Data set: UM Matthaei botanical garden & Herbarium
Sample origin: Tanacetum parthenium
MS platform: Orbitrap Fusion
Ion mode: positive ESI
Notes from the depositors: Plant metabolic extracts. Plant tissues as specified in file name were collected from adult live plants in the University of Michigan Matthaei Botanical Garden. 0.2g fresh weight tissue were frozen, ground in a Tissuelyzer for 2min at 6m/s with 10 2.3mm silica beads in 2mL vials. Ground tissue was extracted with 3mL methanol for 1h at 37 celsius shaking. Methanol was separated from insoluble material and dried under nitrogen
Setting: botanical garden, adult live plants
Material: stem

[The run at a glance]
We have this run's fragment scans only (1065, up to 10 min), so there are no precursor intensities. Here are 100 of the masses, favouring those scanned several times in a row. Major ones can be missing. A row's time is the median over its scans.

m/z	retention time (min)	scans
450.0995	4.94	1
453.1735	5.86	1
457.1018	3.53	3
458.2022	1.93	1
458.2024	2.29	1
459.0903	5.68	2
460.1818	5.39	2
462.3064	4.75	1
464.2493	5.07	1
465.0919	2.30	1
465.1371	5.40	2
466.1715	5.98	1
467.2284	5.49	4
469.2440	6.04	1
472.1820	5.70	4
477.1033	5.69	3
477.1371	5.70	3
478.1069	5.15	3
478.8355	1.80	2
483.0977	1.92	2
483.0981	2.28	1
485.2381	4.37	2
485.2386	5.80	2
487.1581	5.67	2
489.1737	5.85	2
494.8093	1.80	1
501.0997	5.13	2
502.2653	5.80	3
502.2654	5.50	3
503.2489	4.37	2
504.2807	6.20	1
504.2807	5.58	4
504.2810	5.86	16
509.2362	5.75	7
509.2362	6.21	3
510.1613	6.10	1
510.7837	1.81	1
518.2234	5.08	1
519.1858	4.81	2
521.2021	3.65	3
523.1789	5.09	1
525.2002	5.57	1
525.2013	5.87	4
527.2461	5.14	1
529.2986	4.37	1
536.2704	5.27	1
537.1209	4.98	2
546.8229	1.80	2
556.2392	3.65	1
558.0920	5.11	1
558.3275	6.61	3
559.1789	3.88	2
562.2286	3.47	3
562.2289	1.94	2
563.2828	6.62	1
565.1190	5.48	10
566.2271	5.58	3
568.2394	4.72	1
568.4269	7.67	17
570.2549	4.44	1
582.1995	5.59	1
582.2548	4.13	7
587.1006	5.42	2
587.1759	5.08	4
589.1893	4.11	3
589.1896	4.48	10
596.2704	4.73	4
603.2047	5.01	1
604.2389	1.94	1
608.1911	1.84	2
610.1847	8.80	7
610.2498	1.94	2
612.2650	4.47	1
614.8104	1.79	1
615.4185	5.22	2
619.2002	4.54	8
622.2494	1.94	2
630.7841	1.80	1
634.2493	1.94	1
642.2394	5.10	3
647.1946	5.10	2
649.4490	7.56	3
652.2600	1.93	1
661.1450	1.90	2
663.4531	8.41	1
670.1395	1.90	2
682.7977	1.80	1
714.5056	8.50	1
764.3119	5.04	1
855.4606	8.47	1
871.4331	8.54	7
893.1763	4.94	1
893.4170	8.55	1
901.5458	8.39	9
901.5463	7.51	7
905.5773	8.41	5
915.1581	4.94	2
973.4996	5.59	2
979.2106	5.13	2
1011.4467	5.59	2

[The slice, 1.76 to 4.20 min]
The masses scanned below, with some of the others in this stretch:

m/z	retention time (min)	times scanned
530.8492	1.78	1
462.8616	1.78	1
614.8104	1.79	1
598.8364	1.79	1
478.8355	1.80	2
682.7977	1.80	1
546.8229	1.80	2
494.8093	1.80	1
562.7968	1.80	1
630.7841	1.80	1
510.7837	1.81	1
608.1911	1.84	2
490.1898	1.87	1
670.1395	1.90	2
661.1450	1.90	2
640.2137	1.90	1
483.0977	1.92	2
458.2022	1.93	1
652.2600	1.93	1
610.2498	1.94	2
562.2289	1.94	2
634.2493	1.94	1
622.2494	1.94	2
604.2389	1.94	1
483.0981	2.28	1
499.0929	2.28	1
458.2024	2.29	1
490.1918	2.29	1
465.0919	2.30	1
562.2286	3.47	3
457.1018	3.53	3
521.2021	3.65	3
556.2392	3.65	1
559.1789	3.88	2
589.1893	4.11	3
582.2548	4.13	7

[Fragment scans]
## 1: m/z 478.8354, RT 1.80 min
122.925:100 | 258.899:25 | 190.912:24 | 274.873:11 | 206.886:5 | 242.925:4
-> Reads as inorganic or metal-containing ion. (p = 0.80)

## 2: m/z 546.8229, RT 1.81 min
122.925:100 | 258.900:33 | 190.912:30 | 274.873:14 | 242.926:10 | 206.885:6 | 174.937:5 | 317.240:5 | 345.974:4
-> Reads as inorganic or metal-containing ion. (p = 0.80)

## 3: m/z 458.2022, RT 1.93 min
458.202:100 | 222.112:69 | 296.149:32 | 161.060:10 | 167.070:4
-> Ion formula probably C21H32NO10+. (p = 0.61).
Peaks:
458.202 precursor
296.149 C15H22NO5+ (C6H10O5 lost)
222.112 C12H16NO3+
167.070 C9H11O3+
161.060 C10H9O2+

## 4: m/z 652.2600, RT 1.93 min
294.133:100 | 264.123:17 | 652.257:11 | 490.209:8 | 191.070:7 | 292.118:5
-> Ion formula probably C28H44NO16+. The selected precursor is its M+2 isotope peak. (p = 0.52)

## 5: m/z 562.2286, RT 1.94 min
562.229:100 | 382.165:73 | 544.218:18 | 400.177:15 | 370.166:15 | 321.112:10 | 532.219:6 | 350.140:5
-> Ion C28H36NO11+, likely [M+H]+ of C28H35NO11; structure open. (p = 0.89).
Peaks:
562.229 precursor
544.218 C28H34NO10+ (H2O lost)
532.219 C27H34NO10+ (CH2O lost)
400.177 C22H26NO6+ (C6H10O5 lost)
382.165 C22H24NO5+ (C6H12O6 lost)
370.166 C21H24NO5+ (C7H12O6 lost)
350.140 C21H20NO4+
321.112 C20H17O4+

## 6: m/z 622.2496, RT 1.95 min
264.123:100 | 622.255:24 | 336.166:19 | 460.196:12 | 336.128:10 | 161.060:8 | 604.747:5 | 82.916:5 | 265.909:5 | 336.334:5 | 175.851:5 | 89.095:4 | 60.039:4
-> Ion formula probably C30H40NO13+. (p = 0.68).
Peaks:
622.255 precursor
460.196 C24H30NO8+ (C6H10O5 lost)
336.166 C14H26NO8+
336.128 C13H22NO9+
264.123 C14H18NO4+
161.060 C10H9O2+
89.095 C5H13O+

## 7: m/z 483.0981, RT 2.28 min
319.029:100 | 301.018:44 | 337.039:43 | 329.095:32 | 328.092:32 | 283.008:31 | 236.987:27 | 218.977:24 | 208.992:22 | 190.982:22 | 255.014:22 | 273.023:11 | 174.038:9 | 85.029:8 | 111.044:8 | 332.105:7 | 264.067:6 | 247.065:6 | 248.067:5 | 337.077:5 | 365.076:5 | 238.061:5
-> Mass differences fit C6H10O4 to 337.039. Small ions: 111.044 C6H7O2+, 85.029 C4H5O2+.

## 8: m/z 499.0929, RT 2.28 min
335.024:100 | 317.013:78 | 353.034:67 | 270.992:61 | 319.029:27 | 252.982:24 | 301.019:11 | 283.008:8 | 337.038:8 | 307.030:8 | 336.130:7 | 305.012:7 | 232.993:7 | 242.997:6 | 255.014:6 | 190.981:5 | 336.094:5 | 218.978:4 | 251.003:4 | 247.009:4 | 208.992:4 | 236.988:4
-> Mass differences fit C6H10O4 to 353.034, C6H12O6 to 319.029.

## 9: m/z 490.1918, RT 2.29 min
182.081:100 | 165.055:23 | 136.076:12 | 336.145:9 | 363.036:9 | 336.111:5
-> Composition C21H32NO12+; not identified further. (p = 0.96).
Peaks:
336.145 C17H22NO6+ (C4H10O6 lost)
182.081 C9H12NO3+
165.055 C9H9O3+
136.076 C8H10NO+

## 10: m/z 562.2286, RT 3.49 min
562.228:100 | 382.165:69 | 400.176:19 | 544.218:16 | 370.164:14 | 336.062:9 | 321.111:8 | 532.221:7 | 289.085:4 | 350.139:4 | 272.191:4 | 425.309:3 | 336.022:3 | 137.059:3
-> Ion C28H36NO11+, likely [M+H]+ of C28H35NO11; structure open. (p = 0.89).
Peaks:
562.228 precursor
544.218 C28H34NO10+ (H2O lost)
400.176 C22H26NO6+ (C6H10O5 lost)
382.165 C22H24NO5+ (C6H12O6 lost)
370.164 C21H24NO5+ (C7H12O6 lost)
350.139 C21H20NO4+
321.111 C20H17O4+
289.085 C19H13O3+
137.059 C8H9O2+

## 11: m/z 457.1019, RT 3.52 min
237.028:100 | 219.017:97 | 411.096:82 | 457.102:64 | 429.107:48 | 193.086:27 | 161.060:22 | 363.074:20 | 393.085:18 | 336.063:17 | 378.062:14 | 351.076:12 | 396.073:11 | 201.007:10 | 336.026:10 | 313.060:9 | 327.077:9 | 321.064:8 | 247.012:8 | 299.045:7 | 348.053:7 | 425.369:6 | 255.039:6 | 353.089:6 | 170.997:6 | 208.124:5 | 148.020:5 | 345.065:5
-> Reads as metal adduct ion. (p = 0.77)

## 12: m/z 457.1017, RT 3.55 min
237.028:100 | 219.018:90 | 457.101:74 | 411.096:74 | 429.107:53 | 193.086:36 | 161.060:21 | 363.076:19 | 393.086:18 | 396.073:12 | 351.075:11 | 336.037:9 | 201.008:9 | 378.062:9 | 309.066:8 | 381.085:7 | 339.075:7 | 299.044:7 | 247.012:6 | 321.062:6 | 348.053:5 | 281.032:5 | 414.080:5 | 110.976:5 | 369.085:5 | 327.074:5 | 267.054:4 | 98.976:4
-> Reads as metal adduct ion. (p = 0.77)

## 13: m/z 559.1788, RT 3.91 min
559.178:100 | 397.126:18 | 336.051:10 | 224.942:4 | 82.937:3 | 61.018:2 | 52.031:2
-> Ion formula probably C26H32NaO12+. (p = 0.81).
Ranked candidates for C26H32O12 [M+Na]+:
CC(C)(O)CCc1c(OC2OC(CO)C(O)C(O)C2O)cc(O)c2c1OC(c1ccc(O)cc1)C(O)C2=O, p=10%
CC(C)(O)CCc1c(OC2OC(CO)C(O)C(O)C2O)cc2c(c1O)C(=O)C(O)C(c1ccc(O)cc1)O2, p=6%
something else, p=84%
Peaks:
559.178 precursor
397.126 C20H22NaO7+ (C6H10O5 lost)

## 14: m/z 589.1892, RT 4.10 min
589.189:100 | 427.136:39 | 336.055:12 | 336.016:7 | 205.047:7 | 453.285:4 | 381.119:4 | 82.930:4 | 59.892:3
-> Ion formula probably C27H34NaO13+. (p = 0.81).
Peaks:
589.189 precursor
427.136 C21H24NaO8+ (C6H10O5 lost)
381.119 C18H21O9+
205.047 C9H10NaO4+

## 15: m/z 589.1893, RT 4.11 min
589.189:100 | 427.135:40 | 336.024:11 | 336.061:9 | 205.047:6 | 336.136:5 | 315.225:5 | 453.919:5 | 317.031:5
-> Ion formula probably C27H34NaO13+. (p = 0.78).
Ranked candidates for C27H34O13 [M+Na]+:
COc1cc(CC2C(=O)OCC2C(O)c2cc(OC)c(OC3OC(CO)C(O)C(O)C3O)c(OC)c2)ccc1O, p=25%
something else, p=75%
Peaks:
589.189 precursor
427.135 C21H24NaO8+ (C6H10O5 lost)
336.136 C21H20O4+•
336.061 C17H13NaO6+•
317.031 C15H9O8+
205.047 C9H10NaO4+

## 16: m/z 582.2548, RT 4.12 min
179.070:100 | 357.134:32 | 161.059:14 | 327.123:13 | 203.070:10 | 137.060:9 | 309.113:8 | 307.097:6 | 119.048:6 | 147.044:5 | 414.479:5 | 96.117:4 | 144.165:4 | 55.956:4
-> Ranked ion formulas (unconfirmed): C28H40NO12+ 0.62. If right, neutral C28H36O12, [M+NH4]+. If C28H40NO12+: assigned ions: 357.134 C20H21O6+, 327.123 C19H19O5+, 309.113 C19H17O4+, 307.097 C19H15O4+, 203.070 C12H11O3+, 179.070 C10H11O3+, 161.059 C10H9O2+, 147.044 C9H7O2+, 137.060 C8H9O2+.

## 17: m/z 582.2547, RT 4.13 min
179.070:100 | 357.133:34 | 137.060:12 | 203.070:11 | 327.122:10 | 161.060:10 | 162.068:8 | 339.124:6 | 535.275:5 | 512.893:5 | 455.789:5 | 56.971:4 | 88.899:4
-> Ranked ion formulas (unconfirmed): C28H40NO12+ 0.67. If C28H40NO12+: fragments: 357.133 C20H21O6+, 327.122 C19H19O5+, 203.070 C12H11O3+, 179.070 C10H11O3+, 161.060 C10H9O2+, 137.060 C8H9O2+.

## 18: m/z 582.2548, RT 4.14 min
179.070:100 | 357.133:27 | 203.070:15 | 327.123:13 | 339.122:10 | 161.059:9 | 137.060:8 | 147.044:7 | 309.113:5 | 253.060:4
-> Ion formula probably C28H40NO12+. This ion alone may not settle the call. (p = 0.53).
Peaks:
357.133 C20H21O6+
327.123 C19H19O5+
309.113 C19H17O4+
203.070 C12H11O3+
179.070 C10H11O3+
161.059 C10H9O2+
147.044 C9H7O2+
137.060 C8H9O2+

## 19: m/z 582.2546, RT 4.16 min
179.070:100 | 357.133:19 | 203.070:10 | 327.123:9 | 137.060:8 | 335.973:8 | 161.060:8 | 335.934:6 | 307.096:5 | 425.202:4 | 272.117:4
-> Ion formula probably C28H40NO12+. This ion alone may not settle the call. (p = 0.57).
Peaks:
425.202 C18H33O11+ (C10H7NO lost)
357.133 C20H21O6+
327.123 C19H19O5+
307.096 C19H15O4+
203.070 C12H11O3+
179.070 C10H11O3+
161.060 C10H9O2+
137.060 C8H9O2+

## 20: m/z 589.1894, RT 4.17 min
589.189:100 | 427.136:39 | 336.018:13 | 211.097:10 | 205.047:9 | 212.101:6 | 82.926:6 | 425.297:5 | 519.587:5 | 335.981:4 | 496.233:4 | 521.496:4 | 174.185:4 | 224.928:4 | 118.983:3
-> Ion formula probably C27H34NaO13+. (p = 0.87).
Ranked candidates for C27H34O13 [M+Na]+:
COc1cc(CC2C(=O)OCC2C(O)c2cc(OC)c(OC3OC(CO)C(O)C(O)C3O)c(OC)c2)ccc1O, p=17%
something else, p=83%
Peaks:
589.189 precursor
427.136 C21H24NaO8+ (C6H10O5 lost)
211.097 C11H15O4+
205.047 C9H10NaO4+

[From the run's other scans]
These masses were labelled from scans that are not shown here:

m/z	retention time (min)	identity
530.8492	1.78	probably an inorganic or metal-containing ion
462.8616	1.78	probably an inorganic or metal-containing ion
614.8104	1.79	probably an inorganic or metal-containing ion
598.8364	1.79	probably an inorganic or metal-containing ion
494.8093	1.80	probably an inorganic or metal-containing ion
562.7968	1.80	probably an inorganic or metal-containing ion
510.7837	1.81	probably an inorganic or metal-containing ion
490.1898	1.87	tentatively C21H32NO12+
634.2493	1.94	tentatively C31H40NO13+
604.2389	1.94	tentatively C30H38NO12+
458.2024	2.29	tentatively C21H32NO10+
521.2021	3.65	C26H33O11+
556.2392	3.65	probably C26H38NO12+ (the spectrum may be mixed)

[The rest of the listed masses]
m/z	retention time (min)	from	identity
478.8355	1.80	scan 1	probably an inorganic or metal-containing ion
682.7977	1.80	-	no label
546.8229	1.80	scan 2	probably an inorganic or metal-containing ion
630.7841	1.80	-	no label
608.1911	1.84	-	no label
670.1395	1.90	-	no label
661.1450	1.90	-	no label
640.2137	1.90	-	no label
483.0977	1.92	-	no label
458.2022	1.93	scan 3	tentatively C21H32NO10+
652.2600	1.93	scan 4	perhaps an isotope peak of C28H44NO16+
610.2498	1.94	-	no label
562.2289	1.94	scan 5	probably C28H35NO11 [M+H]+
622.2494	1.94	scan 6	tentatively C30H40NO13+
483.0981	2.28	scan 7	no label
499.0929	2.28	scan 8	no label
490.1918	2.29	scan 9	C21H32NO12+
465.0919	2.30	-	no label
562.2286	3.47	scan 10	probably C28H35NO11 [M+H]+
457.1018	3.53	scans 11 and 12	probably a metal adduct ion
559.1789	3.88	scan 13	tentatively C26H32NaO12+
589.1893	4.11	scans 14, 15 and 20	tentatively C27H34NaO13+
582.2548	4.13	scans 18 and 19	tentatively C28H40NO12+